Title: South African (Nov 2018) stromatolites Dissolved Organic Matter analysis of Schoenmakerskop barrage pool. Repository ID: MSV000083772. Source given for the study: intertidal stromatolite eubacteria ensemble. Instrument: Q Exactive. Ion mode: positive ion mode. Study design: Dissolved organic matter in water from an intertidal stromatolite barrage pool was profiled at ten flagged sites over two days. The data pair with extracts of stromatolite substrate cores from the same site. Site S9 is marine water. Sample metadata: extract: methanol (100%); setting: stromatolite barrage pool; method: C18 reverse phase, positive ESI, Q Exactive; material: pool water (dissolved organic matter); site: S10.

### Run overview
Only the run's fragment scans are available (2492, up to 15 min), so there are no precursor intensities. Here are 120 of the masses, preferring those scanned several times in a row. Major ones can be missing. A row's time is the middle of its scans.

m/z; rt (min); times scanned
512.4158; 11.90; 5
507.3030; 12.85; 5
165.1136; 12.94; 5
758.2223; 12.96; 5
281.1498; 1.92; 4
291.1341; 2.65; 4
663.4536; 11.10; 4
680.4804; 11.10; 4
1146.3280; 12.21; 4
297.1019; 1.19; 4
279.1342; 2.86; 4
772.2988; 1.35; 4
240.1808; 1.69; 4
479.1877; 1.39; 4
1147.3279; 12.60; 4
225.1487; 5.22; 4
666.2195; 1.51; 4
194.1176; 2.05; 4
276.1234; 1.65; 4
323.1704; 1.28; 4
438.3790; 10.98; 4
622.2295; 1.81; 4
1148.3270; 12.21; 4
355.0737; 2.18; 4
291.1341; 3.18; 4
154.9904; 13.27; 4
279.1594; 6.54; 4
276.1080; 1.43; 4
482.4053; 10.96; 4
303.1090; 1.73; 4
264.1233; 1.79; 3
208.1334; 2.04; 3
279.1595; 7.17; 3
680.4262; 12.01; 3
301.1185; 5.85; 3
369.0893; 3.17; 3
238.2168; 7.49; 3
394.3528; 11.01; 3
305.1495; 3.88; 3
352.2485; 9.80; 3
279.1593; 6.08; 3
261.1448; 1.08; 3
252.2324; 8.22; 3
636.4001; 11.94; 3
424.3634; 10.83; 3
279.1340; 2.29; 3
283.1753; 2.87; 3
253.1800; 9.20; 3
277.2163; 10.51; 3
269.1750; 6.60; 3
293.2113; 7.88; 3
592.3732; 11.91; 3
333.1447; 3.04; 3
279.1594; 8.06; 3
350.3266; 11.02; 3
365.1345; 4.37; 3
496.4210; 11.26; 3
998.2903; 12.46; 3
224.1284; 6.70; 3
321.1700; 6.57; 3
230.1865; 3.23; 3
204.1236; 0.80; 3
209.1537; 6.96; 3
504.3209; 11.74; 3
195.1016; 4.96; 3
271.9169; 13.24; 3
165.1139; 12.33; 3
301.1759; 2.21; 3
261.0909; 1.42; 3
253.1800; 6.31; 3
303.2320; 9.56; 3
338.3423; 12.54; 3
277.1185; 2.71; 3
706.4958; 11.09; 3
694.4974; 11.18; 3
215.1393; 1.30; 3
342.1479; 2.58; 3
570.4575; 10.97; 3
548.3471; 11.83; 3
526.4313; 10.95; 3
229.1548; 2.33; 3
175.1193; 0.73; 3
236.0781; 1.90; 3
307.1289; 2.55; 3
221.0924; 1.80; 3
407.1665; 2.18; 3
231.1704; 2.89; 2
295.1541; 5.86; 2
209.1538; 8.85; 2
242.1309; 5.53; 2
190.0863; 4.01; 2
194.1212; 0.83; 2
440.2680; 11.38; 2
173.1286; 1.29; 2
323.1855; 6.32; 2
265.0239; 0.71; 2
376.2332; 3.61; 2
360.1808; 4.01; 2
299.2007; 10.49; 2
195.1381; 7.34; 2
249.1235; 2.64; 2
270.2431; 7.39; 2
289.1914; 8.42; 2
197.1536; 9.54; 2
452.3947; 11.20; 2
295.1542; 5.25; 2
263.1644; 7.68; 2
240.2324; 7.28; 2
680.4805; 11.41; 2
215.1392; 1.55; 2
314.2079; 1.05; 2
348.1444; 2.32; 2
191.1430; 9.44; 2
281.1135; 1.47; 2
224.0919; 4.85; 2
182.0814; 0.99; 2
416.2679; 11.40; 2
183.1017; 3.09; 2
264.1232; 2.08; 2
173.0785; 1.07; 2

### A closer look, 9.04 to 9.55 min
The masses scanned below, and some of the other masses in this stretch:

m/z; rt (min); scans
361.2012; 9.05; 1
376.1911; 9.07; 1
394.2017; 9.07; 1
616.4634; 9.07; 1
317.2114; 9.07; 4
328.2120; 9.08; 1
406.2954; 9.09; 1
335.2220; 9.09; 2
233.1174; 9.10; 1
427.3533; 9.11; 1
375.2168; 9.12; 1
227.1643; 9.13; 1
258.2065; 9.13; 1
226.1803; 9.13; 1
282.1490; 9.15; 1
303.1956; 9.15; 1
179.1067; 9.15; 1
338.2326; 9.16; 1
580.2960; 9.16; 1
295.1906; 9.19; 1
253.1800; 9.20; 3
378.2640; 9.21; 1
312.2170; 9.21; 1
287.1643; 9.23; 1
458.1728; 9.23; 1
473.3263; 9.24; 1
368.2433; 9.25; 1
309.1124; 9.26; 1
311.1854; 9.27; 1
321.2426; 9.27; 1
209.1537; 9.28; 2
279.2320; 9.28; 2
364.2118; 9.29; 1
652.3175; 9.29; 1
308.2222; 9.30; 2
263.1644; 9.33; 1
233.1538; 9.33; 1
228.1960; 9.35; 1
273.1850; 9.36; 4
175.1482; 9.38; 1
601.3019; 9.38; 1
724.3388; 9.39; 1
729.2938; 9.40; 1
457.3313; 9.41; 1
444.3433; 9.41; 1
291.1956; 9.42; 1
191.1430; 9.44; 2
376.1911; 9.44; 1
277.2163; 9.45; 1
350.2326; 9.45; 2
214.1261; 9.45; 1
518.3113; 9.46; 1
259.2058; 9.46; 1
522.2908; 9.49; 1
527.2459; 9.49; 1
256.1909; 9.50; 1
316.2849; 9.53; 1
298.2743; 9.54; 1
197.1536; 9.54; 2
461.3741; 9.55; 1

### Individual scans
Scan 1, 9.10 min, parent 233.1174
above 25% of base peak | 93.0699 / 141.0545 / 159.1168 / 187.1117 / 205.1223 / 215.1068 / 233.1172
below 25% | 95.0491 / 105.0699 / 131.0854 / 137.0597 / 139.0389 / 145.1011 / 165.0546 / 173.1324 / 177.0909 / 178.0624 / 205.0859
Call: The ion is C14H17O3+.
Assigned peaks: 233.1172: C14H17O3+ (precursor); 215.1068: C14H15O2+ (loss of H2O); 205.1223: C13H17O2+ (loss of CO); 205.0859: C12H13O3+ (loss of C2H4); 187.1117: C13H15O+ (loss of CH2O2); 178.0624: C10H10O3+•; 177.0909: C11H13O2+ (loss of C3H4O); 165.0546: C9H9O3+ (loss of C5H8); 159.1168: C12H15+ (loss of C2H2O3); 145.1011: C11H13+ (loss of C3H4O3); 141.0545: C7H9O3+ (loss of C7H8); 139.0389: C7H7O3+ (loss of C7H10); 137.0597: C8H9O2+ (loss of C6H8O); 131.0854: C10H11+; 105.0699: C8H9+; 95.0491: C6H7O+; 93.0699: C7H9+

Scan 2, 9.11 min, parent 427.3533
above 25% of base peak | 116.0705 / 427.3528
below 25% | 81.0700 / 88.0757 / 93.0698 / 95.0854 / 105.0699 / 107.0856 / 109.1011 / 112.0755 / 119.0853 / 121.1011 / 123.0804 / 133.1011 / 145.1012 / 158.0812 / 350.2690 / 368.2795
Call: The ion is C24H47N2O4+.
Assigned peaks: 427.3528: C24H47N2O4+ (precursor); 368.2795: C21H38NO4+ (loss of C3H9N); 350.2690: C21H36NO3+; 158.0812: C7H12NO3+; 145.1012: C11H13+; 123.0804: C8H11O+; 119.0853: C9H11+; 116.0705: C5H10NO2+; 112.0755: C6H10NO+; 109.1011: C8H13+; 107.0856: C8H11+; 105.0699: C8H9+; 95.0854: C7H11+; 93.0698: C7H9+; 88.0757: C4H10NO+; 81.0700: C6H9+

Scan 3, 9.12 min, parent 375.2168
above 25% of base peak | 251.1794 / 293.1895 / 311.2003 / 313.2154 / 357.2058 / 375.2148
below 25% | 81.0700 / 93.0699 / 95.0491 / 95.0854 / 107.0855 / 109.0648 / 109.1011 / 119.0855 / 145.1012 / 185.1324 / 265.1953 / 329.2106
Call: The ion is C22H31O5+.
Assigned peaks: 375.2148: C22H31O5+ (precursor); 357.2058: C22H29O4+ (loss of H2O); 329.2106: C21H29O3+ (loss of CH2O2); 313.2154: C21H29O2+ (loss of CH2O3); 311.2003: C21H27O2+ (loss of CH2O2 + H2O); 293.1895: C21H25O+; 265.1953: C20H25+; 251.1794: C19H23+; 185.1324: C14H17+; 145.1012: C11H13+; 119.0855: C9H11+; 109.1011: C8H13+; 109.0648: C7H9O+; 107.0855: C8H11+; 95.0854: C7H11+; 95.0491: C6H7O+; 93.0699: C7H9+; 81.0700: C6H9+

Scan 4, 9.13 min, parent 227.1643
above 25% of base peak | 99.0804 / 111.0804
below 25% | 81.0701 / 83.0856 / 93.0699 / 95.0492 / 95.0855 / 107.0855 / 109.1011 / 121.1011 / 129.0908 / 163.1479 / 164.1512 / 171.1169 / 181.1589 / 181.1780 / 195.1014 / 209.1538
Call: The ion is C13H23O3+.
Assigned peaks: 209.1538: C13H21O2+ (loss of H2O); 181.1589: C12H21O+ (loss of CH2O2); 163.1479: C12H19+ (loss of CH2O2 + H2O); 129.0908: C7H13O2+ (loss of C6H10O); 111.0804: C7H11O+; 109.1011: C8H13+; 107.0855: C8H11+; 99.0804: C6H11O+; 95.0855: C7H11+; 95.0492: C6H7O+; 93.0699: C7H9+; 83.0856: C6H11+; 81.0701: C6H9+

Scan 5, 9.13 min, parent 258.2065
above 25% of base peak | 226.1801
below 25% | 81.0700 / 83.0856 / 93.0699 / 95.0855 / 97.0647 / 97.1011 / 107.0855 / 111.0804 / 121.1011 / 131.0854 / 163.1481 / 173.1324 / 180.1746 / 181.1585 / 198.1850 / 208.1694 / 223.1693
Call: The ion is C14H28NO3+. Class: Fatty Acyls.
Assigned peaks: 226.1801: C13H24NO2+ (loss of CH4O); 208.1694: C13H22NO+; 198.1850: C12H24NO+ (loss of C2H4O2); 181.1585: C12H21O+ (loss of C2H7NO2); 180.1746: C12H22N+ (loss of C2H6O3); 173.1324: C13H17+; 163.1481: C12H19+; 107.0855: C8H11+; 97.1011: C7H13+; 95.0855: C7H11+; 83.0856: C6H11+; 81.0700: C6H9+

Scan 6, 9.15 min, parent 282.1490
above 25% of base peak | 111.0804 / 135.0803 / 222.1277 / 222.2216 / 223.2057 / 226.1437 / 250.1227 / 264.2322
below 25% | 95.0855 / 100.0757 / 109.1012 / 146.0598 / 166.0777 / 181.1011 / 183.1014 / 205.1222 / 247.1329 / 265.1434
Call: The ion is C18H20NO2+. A better scan would help confirm this. Some main peaks are unassigned, so the spectrum may be mixed.

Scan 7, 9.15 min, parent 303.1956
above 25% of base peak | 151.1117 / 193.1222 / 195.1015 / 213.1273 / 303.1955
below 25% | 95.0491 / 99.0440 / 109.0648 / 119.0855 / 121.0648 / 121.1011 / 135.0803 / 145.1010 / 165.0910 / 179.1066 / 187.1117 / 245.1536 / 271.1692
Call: The ion is C19H27O3+.
Assigned peaks: 303.1955: C19H27O3+ (precursor); 271.1692: C18H23O2+ (loss of CH4O); 245.1536: C16H21O2+ (loss of C3H6O); 213.1273: C15H17O+ (loss of C4H10O2); 195.1015: C11H15O3+; 193.1222: C12H17O2+; 187.1117: C13H15O+; 179.1066: C11H15O2+; 165.0910: C10H13O2+; 151.1117: C10H15O+; 145.1010: C11H13+; 135.0803: C9H11O+; 121.0648: C8H9O+; 119.0855: C9H11+; 109.0648: C7H9O+; 99.0440: C5H7O2+; 95.0491: C6H7O+

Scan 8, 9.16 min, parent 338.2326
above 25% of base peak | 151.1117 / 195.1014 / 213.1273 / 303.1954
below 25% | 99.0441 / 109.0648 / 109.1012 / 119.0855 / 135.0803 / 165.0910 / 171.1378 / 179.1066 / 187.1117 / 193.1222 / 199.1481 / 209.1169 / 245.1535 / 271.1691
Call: C19H32NO4+; most likely C19H28O4 as [M+NH4]+. No structure assigned.
Assigned peaks: 303.1954: C19H27O3+ (loss of H2O + NH3); 271.1691: C18H23O2+; 245.1535: C16H21O2+; 209.1169: C12H17O3+; 195.1014: C11H15O3+; 193.1222: C12H17O2+; 179.1066: C11H15O2+; 171.1378: C10H19O2+; 165.0910: C10H13O2+; 151.1117: C10H15O+; 135.0803: C9H11O+; 119.0855: C9H11+; 109.1012: C8H13+; 109.0648: C7H9O+; 99.0441: C5H7O2+

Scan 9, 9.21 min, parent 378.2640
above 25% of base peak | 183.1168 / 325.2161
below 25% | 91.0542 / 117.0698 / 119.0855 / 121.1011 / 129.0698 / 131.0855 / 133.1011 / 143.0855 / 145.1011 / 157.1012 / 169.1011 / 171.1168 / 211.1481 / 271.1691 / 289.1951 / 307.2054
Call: Neutral formula C22H32O4 ([M+NH4]+); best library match Iloprost, SMILES CC#CCC(C)C(O)C=CC1C(O)CC2CC(=CCCCC(=O)O)CC21. Class: Lipids and lipid-like molecules / Fatty Acyls.
Assigned peaks: 325.2161: C22H29O2+ (loss of 2 H2O + NH3); 307.2054: C22H27O+; 289.1951: C22H25+; 183.1168: C14H15+; 171.1168: C13H15+; 169.1011: C13H13+; 157.1012: C12H13+; 145.1011: C11H13+; 143.0855: C11H11+; 131.0855: C10H11+; 129.0698: C10H9+; 119.0855: C9H11+; 117.0698: C9H9+; 91.0542: C7H7+

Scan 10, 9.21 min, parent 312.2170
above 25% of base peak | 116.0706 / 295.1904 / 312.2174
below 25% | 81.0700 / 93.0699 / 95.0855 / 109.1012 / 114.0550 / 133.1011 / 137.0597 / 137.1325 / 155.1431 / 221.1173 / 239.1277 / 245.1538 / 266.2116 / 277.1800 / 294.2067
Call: The ion is C17H30NO4+. Class: Carboxylic acids and derivatives.
Assigned peaks: 312.2174: C17H30NO4+ (precursor); 295.1904: C17H27O4+ (loss of NH3); 294.2067: C17H28NO3+ (loss of H2O); 277.1800: C17H25O3+ (loss of H2O + NH3); 266.2116: C16H28NO2+ (loss of CH2O2); 137.1325: C10H17+; 137.0597: C8H9O2+; 116.0706: C5H10NO2+; 114.0550: C5H8NO2+; 95.0855: C7H11+; 81.0700: C6H9+

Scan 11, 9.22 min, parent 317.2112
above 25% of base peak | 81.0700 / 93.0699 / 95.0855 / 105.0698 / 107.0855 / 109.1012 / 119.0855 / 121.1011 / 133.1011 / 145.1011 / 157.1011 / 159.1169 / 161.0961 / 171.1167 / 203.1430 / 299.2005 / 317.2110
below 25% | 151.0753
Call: Tentatively hydroxyretinoate, CC(C=CC1=C(C)C(O)CCC1(C)C)=CC=CC(C)=CC(=O)O (C20H28O3, [M+H]+).
Assigned peaks: 317.2110: C20H29O3+ (precursor); 299.2005: C20H27O2+ (loss of H2O); 203.1430: C14H19O+; 171.1167: C13H15+; 161.0961: C11H13O+; 159.1169: C12H15+; 157.1011: C12H13+; 151.0753: C9H11O2+; 145.1011: C11H13+; 119.0855: C9H11+; 109.1012: C8H13+; 107.0855: C8H11+; 105.0698: C8H9+; 95.0855: C7H11+; 93.0699: C7H9+; 81.0700: C6H9+
Structure candidates for C20H28O3 [M+H]+, most likely first: hydroxyretinoate, CC(C=CC1=C(C)C(O)CCC1(C)C)=CC=CC(C)=CC(=O)O (0.65); CC(C=C=C1C(C)(C)CC(O)CC1(C)O)=CC=CC(C)=CC=O (0.07); CC(C=CC1=C(C)CC(O)CC1(C)C)=CC=CC(C)=CC(=O)O (0.05); other (0.23)

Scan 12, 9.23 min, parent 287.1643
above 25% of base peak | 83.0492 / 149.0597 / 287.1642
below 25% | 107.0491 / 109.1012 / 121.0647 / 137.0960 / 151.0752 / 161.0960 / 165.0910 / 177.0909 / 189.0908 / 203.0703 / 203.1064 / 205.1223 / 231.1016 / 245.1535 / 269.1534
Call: The ion is C18H23O3+.
Assigned peaks: 287.1642: C18H23O3+ (precursor); 269.1534: C18H21O2+ (loss of H2O); 245.1535: C16H21O2+ (loss of C2H2O); 231.1016: C14H15O3+ (loss of C4H8); 205.1223: C13H17O2+ (loss of C5H6O); 203.1064: C13H15O2+ (loss of C5H8O); 203.0703: C12H11O3+ (loss of C6H12); 189.0908: C12H13O2+ (loss of C6H10O); 177.0909: C11H13O2+; 161.0960: C11H13O+; 149.0597: C9H9O2+; 137.0960: C9H13O+; 107.0491: C7H7O+; 83.0492: C5H7O+

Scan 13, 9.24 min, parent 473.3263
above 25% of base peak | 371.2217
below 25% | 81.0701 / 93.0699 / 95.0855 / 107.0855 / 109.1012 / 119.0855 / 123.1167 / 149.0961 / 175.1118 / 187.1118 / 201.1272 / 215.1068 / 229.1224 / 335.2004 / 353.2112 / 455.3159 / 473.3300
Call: Best ion formula, uncertain: C29H45O5+.
Assigned peaks: 473.3300: C29H45O5+ (precursor); 455.3159: C29H43O4+ (loss of H2O); 371.2217: C23H31O4+; 229.1224: C15H17O2+; 215.1068: C14H15O2+

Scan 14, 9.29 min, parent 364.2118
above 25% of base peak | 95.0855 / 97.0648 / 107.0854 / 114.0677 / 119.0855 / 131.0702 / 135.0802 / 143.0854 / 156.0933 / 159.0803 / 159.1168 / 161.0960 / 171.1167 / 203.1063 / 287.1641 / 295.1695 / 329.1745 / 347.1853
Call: C20H30NO5+; most likely C20H26O5 as [M+NH4]+. No structure assigned.
Assigned peaks: 347.1853: C20H27O5+ (loss of NH3); 329.1745: C20H25O4+ (loss of H2O + NH3); 287.1641: C18H23O3+ (loss of C2H7NO2); 203.1063: C13H15O2+; 171.1167: C13H15+; 161.0960: C11H13O+; 159.1168: C12H15+; 159.0803: C11H11O+; 156.0933: C12H12+•; 143.0854: C11H11+; 135.0802: C9H11O+; 131.0702: C6H11O3+; 119.0855: C9H11+; 107.0854: C8H11+; 97.0648: C6H9O+; 95.0855: C7H11+

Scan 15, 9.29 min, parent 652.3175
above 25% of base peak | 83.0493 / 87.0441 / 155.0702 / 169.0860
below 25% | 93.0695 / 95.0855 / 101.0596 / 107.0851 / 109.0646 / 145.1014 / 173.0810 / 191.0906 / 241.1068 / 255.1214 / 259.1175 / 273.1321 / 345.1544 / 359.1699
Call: C29H50NO15+; most likely C29H46O15 as [M+NH4]+. No structure assigned.
Assigned peaks: 359.1699: C17H27O8+; 345.1544: C16H25O8+; 259.1175: C12H19O6+; 241.1068: C12H17O5+; 191.0906: C8H15O5+; 173.0810: C8H13O4+; 169.0860: C9H13O3+; 155.0702: C8H11O3+; 145.1014: C11H13+; 109.0646: C7H9O+; 107.0851: C8H11+; 101.0596: C5H9O2+; 95.0855: C7H11+; 93.0695: C7H9+; 87.0441: C4H7O2+; 83.0493: C5H7O+

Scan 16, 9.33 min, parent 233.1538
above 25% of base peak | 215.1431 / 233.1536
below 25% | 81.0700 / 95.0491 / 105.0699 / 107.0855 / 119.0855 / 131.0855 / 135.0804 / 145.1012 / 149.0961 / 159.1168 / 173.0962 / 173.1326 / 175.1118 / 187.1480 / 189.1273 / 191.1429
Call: The ion is C15H21O2+.
Assigned peaks: 233.1536: C15H21O2+ (precursor); 215.1431: C15H19O+ (loss of H2O); 191.1429: C13H19O+ (loss of C2H2O); 189.1273: C13H17O+ (loss of C2H4O); 187.1480: C14H19+ (loss of CH2O2); 175.1118: C12H15O+ (loss of C3H6O); 173.1326: C13H17+ (loss of C2H4O2); 173.0962: C12H13O+ (loss of C3H8O); 159.1168: C12H15+ (loss of C3H6O2); 149.0961: C10H13O+ (loss of C5H8O); 145.1012: C11H13+ (loss of C4H8O2); 135.0804: C9H11O+ (loss of C6H10O); 131.0855: C10H11+; 119.0855: C9H11+; 107.0855: C8H11+; 105.0699: C8H9+; 95.0491: C6H7O+; 81.0700: C6H9+

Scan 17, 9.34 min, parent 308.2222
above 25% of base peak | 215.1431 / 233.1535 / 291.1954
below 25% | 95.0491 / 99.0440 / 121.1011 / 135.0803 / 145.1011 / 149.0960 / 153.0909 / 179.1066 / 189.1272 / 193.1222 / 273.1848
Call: The ion is C18H30NO3+.
Assigned peaks: 291.1954: C18H27O3+ (loss of NH3); 273.1848: C18H25O2+ (loss of H2O + NH3); 233.1535: C15H21O2+ (loss of C3H9NO); 215.1431: C15H19O+; 193.1222: C12H17O2+; 179.1066: C11H15O2+; 135.0803: C9H11O+; 99.0440: C5H7O2+; 95.0491: C6H7O+

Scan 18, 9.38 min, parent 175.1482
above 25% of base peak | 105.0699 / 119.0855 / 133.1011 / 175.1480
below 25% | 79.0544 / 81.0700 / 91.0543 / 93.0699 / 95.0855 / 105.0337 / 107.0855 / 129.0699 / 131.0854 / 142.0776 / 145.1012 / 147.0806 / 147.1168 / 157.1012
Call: The ion is C13H19+. May be an in-source fragment.
Assigned peaks: 175.1480: C13H19+ (precursor); 147.1168: C11H15+ (loss of C2H4); 131.0854: C10H11+ (loss of C3H8); 119.0855: C9H11+ (loss of C4H8); 107.0855: C8H11+ (loss of C5H8); 105.0699: C8H9+ (loss of C5H10); 95.0855: C7H11+ (loss of C6H8); 93.0699: C7H9+ (loss of C6H10); 91.0543: C7H7+ (loss of C6H12); 81.0700: C6H9+ (loss of C7H10); 79.0544: C6H7+ (loss of C7H12)

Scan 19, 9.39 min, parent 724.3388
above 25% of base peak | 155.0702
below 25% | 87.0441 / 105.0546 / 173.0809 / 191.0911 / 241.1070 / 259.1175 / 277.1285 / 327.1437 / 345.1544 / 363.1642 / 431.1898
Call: C32H54NO17+; most likely C32H50O17 as [M+NH4]+. No structure assigned. Class: Carboxylic acids and derivatives.
Assigned peaks: 345.1544: C16H25O8+; 259.1175: C12H19O6+; 241.1070: C12H17O5+; 191.0911: C8H15O5+; 173.0809: C8H13O4+; 155.0702: C8H11O3+; 87.0441: C4H7O2+
Structure candidates for C32H50O17 [M+NH4]+, most likely first: CC(O)CC(=O)OC(C)CC(=O)OC(C)CC(=O)OC(C)CC(=O)OC(C)CC(=O)OC(C)CC(=O)OC(C)CC(=O)OC(C)CC(=O)O (in silico) (0.24); other (0.76)

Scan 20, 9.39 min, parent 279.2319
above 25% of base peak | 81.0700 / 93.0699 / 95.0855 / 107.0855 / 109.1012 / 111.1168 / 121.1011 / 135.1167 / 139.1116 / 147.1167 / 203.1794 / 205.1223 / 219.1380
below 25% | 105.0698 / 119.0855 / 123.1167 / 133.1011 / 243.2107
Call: The ion is C18H31O2+.
Assigned peaks: 243.2107: C18H27+ (loss of 2 H2O); 203.1794: C15H23+ (loss of C3H8O2); 147.1167: C11H15+; 139.1116: C9H15O+; 135.1167: C10H15+; 123.1167: C9H15+; 119.0855: C9H11+; 111.1168: C8H15+; 109.1012: C8H13+; 107.0855: C8H11+; 105.0698: C8H9+; 95.0855: C7H11+; 93.0699: C7H9+; 81.0700: C6H9+

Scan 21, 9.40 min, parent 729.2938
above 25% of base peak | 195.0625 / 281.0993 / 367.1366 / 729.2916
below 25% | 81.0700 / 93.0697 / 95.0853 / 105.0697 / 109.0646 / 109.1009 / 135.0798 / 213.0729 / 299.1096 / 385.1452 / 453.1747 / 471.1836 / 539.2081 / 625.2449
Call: Comes out with scan 19, and together they fit one molecule, C32H50O17, as [M+NH4]+ there and [M+Na]+ here. So this ion is probably C32H50NaO17+.
Assigned peaks: 729.2916: C32H50NaO17+ (precursor); 625.2449: C28H42NaO14+; 539.2081: C24H36NaO12+; 471.1836: C20H32NaO11+; 367.1366: C16H24NaO8+; 299.1096: C12H20NaO7+; 281.0993: C12H18NaO6+; 213.0729: C8H14NaO5+; 195.0625: C8H12NaO4+; 135.0798: C9H11O+; 109.1009: C8H13+; 109.0646: C7H9O+; 105.0697: C8H9+; 95.0853: C7H11+; 93.0697: C7H9+; 81.0700: C6H9+
Structure candidates for C32H50O17 [M+Na]+, most likely first: CC(O)CC(=O)OC(C)CC(=O)OC(C)CC(=O)OC(C)CC(=O)OC(C)CC(=O)OC(C)CC(=O)OC(C)CC(=O)OC(C)CC(=O)O (in silico) (0.21); CCC(O)C(=O)OC(CC)C(=O)OC(CC)C(=O)OC(CC)C(=O)OC(CC)C(=O)OC(CC)C(=O)OC(CC)C(=O)OC(CC)C(=O)O (0.07); other (0.72)

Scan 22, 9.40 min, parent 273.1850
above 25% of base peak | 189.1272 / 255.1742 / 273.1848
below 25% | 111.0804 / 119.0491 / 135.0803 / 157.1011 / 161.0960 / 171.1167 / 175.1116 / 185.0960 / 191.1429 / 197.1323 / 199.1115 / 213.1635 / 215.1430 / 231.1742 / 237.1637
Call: The ion is C18H25O2+.
Assigned peaks: 273.1848: C18H25O2+ (precursor); 255.1742: C18H23O+ (loss of H2O); 237.1637: C18H21+ (loss of 2 H2O); 231.1742: C16H23O+ (loss of C2H2O); 215.1430: C15H19O+ (loss of C3H6O); 213.1635: C16H21+ (loss of C2H4O2); 199.1115: C14H15O+ (loss of C4H10O); 197.1323: C15H17+ (loss of C3H8O2); 191.1429: C13H19O+ (loss of C5H6O); 189.1272: C13H17O+ (loss of C5H8O); 185.0960: C13H13O+ (loss of C5H12O); 175.1116: C12H15O+ (loss of C6H10O); 171.1167: C13H15+; 161.0960: C11H13O+; 157.1011: C12H13+; 135.0803: C9H11O+; 119.0491: C8H7O+; 111.0804: C7H11O+

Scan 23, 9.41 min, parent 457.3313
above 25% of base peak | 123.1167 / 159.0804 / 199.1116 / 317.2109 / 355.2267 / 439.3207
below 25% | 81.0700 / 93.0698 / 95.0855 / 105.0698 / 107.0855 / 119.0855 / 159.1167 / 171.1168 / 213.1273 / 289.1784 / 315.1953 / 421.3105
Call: The ion is C29H45O4+.
Assigned peaks: 439.3207: C29H43O3+ (loss of H2O); 421.3105: C29H41O2+ (loss of 2 H2O); 355.2267: C23H31O3+; 317.2109: C20H29O3+; 315.1953: C20H27O3+; 213.1273: C15H17O+; 199.1116: C14H15O+; 171.1168: C13H15+; 159.1167: C12H15+; 159.0804: C11H11O+; 123.1167: C9H15+; 119.0855: C9H11+; 107.0855: C8H11+; 105.0698: C8H9+; 95.0855: C7H11+; 93.0698: C7H9+; 81.0700: C6H9+

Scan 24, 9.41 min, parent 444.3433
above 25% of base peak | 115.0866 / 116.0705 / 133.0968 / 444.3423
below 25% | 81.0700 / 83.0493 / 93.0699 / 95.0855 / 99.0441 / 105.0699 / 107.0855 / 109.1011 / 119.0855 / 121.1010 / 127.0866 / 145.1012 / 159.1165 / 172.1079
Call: C23H46N3O5+; most likely C23H45N3O5 as [M+H]+. No structure assigned. Class: Carboxylic acids and derivatives.
Assigned peaks: 444.3423: C23H46N3O5+ (precursor); 172.1079: C7H14N3O2+; 159.1165: C12H15+; 145.1012: C11H13+; 127.0866: C6H11N2O+; 119.0855: C9H11+; 116.0705: C5H10NO2+; 115.0866: C5H11N2O+; 109.1011: C8H13+; 107.0855: C8H11+; 105.0699: C8H9+; 99.0441: C5H7O2+; 95.0855: C7H11+; 93.0699: C7H9+; 83.0493: C5H7O+; 81.0700: C6H9+
Structure candidates for C23H45N3O5 [M+H]+, most likely first: CCCCCCCCCCCCCC(O)CC(=O)NCC(=O)NC(CCCN)C(=O)O (in silico) (0.21); other (0.79)

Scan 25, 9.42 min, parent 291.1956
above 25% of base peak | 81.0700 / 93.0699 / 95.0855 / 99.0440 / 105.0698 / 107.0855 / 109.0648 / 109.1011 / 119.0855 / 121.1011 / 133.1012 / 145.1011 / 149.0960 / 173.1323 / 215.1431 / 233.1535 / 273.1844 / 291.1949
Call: Level 3: related to the [M+H-2H2O]+ ion of Dihydroartemisinin, CC1CCC2C(C)C(O)OC3OC4(C)CCC1C32OO4, with +C3H6 (+42.0470 Da). (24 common, 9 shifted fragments) Ion formula C18H27O3+. The link is tentative.
Assigned peaks: 291.1949: C18H27O3+ (precursor); 273.1844: C18H25O2+ (loss of H2O); 233.1535: C15H21O2+ (loss of C3H6O); 215.1431: C15H19O+ (loss of C3H8O2); 173.1323: C13H17+; 149.0960: C10H13O+; 145.1011: C11H13+; 119.0855: C9H11+; 109.1011: C8H13+; 109.0648: C7H9O+; 107.0855: C8H11+; 105.0698: C8H9+; 95.0855: C7H11+; 93.0699: C7H9+; 81.0700: C6H9+

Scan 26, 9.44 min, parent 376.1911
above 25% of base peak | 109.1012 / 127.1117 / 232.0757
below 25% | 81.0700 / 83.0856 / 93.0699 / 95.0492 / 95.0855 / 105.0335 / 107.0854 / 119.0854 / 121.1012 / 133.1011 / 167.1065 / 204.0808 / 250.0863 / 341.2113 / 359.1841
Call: C24H26NO3+; most likely C24H25NO3 as [M+H]+. No structure assigned. Class: Benzene and substituted derivatives.
Assigned peaks: 250.0863: C16H12NO2+; 232.0757: C16H10NO+; 204.0808: C15H10N+; 167.1065: C10H15O2+; 127.1117: C8H15O+; 119.0854: C9H11+; 109.1012: C8H13+; 107.0854: C8H11+; 105.0335: C7H5O+; 95.0855: C7H11+; 95.0492: C6H7O+; 93.0699: C7H9+; 83.0856: C6H11+; 81.0700: C6H9+

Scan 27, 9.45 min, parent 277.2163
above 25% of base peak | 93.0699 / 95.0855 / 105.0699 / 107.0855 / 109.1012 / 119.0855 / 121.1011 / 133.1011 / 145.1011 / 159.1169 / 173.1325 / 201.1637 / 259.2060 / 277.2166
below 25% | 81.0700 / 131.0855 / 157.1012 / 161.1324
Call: The ion is C18H29O2+.
Assigned peaks: 277.2166: C18H29O2+ (precursor); 259.2060: C18H27O+ (loss of H2O); 201.1637: C15H21+ (loss of C3H8O2); 173.1325: C13H17+; 161.1324: C12H17+; 159.1169: C12H15+; 145.1011: C11H13+; 131.0855: C10H11+; 119.0855: C9H11+; 109.1012: C8H13+; 107.0855: C8H11+; 105.0699: C8H9+; 95.0855: C7H11+; 93.0699: C7H9+; 81.0700: C6H9+

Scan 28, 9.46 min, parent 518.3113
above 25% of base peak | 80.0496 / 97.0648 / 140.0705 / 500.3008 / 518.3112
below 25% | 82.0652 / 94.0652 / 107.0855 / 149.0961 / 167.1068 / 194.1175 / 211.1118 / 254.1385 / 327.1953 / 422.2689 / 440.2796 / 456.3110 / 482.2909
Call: The ion is C29H44NO7+.
Assigned peaks: 518.3112: C29H44NO7+ (precursor); 500.3008: C29H42NO6+ (loss of H2O); 482.2909: C29H40NO5+ (loss of 2 H2O); 456.3110: C28H42NO4+ (loss of CH2O3); 440.2796: C27H38NO4+ (loss of C2H6O3); 422.2689: C27H36NO3+; 327.1953: C21H27O3+; 254.1385: C13H20NO4+; 211.1118: C15H15O+; 194.1175: C11H16NO2+; 167.1068: C10H15O2+; 149.0961: C10H13O+; 140.0705: C7H10NO2+; 107.0855: C8H11+; 97.0648: C6H9O+; 94.0652: C6H8N+; 82.0652: C5H8N+; 80.0496: C5H6N+

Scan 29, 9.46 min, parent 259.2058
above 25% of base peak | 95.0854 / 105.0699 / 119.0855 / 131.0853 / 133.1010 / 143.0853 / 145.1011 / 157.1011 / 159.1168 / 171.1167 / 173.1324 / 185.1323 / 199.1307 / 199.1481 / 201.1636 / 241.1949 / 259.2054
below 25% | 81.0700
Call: The ion is C18H27O+.
Assigned peaks: 259.2054: C18H27O+ (precursor); 241.1949: C18H25+ (loss of H2O); 201.1636: C15H21+ (loss of C3H6O); 199.1481: C15H19+ (loss of C3H8O); 185.1323: C14H17+ (loss of C4H10O); 173.1324: C13H17+ (loss of C5H10O); 171.1167: C13H15+ (loss of C5H12O); 159.1168: C12H15+; 157.1011: C12H13+; 145.1011: C11H13+; 143.0853: C11H11+; 131.0853: C10H11+; 119.0855: C9H11+; 105.0699: C8H9+; 95.0854: C7H11+; 81.0700: C6H9+

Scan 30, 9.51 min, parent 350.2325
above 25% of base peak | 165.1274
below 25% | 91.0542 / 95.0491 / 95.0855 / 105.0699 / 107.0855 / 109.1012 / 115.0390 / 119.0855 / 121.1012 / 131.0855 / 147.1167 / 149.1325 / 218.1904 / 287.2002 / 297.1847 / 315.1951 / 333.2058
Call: C20H32NO4+; most likely C20H28O4 as [M+NH4]+. No structure assigned.
Assigned peaks: 333.2058: C20H29O4+ (loss of NH3); 315.1951: C20H27O3+ (loss of H2O + NH3); 297.1847: C20H25O2+ (loss of 2 H2O + NH3); 287.2002: C19H27O2+ (loss of CH5NO2); 218.1904: C15H24N+; 165.1274: C11H17O+; 149.1325: C11H17+; 147.1167: C11H15+; 131.0855: C10H11+; 119.0855: C9H11+; 115.0390: C5H7O3+; 109.1012: C8H13+; 107.0855: C8H11+; 105.0699: C8H9+; 95.0855: C7H11+; 95.0491: C6H7O+; 91.0542: C7H7+

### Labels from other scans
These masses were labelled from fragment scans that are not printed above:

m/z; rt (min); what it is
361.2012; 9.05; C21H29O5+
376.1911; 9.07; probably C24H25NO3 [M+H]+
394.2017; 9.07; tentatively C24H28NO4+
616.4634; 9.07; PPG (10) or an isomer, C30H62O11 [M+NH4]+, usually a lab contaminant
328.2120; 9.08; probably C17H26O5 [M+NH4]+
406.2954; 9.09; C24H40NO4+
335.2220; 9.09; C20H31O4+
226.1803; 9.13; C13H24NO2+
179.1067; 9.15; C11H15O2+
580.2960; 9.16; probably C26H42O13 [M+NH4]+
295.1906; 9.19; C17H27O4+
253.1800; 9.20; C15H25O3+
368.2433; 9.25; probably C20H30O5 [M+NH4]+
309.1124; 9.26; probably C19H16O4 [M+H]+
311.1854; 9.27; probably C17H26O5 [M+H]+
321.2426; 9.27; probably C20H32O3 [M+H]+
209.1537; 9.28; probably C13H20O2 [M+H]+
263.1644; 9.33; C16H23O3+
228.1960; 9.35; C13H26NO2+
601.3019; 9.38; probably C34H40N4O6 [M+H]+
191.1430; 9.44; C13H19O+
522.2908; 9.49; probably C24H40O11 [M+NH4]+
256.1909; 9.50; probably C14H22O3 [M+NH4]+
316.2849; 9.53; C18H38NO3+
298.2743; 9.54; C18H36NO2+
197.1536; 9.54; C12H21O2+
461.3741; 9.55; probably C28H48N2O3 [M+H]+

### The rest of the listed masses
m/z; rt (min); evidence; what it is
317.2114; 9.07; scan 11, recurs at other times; tentatively hydroxyretinoate, C20H28O3 [M+H]+ (perhaps background, or a peak's tail)
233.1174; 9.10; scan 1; C14H17O3+
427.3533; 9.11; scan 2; C24H47N2O4+
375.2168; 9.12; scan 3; C22H31O5+
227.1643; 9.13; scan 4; C13H23O3+
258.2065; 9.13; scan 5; C14H28NO3+
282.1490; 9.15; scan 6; probably C18H20NO2+ (the spectrum may be mixed)
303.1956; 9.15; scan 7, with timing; probably [M+H-H2O]+ of the molecule that gives 338.2326 (C19H28O4)
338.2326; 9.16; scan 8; probably C19H28O4 [M+NH4]+
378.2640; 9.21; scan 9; putatively Iloprost, C22H32O4 [M+NH4]+
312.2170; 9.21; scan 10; C17H30NO4+
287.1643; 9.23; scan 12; C18H23O3+
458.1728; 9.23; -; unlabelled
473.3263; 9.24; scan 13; tentatively C29H45O5+
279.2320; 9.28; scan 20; C18H31O2+
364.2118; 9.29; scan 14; probably C20H26O5 [M+NH4]+
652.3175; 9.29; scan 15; probably C29H46O15 [M+NH4]+
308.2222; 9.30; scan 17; C18H30NO3+
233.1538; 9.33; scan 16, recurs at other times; C15H21O2+ (perhaps background, or a peak's tail)
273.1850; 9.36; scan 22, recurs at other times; C18H25O2+ (perhaps background, or a peak's tail)
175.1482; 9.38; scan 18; C13H19+
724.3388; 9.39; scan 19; probably C32H50O17 [M+NH4]+
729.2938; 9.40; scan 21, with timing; probably [M+Na]+ of the molecule that gives 724.3388 (C32H50O17)
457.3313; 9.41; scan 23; C29H45O4+
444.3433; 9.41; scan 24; probably C23H45N3O5 [M+H]+
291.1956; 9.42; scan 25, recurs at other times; C18H27O3+ (perhaps background, or a peak's tail)
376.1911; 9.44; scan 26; probably C24H25NO3 [M+H]+
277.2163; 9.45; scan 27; C18H29O2+
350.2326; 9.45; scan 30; probably C20H28O4 [M+NH4]+
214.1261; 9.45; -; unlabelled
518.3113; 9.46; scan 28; C29H44NO7+
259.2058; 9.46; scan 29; C18H27O+
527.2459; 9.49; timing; probably [M+Na]+ of the molecule that gives 522.2908 (C24H40O11)

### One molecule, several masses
- At 9.16 min, 2 masses probably come from one molecule, C19H28O4: 338.2326 [M+NH4]+ and 303.1956 [M+H-H2O]+.
- At 9.39 min, 2 masses probably come from one molecule, C32H50O17: 724.3388 [M+NH4]+ and 729.2938 [M+Na]+.
- At 9.49 min, 2 masses probably come from one molecule, C24H40O11: 522.2908 [M+NH4]+ and 527.2459 [M+Na]+.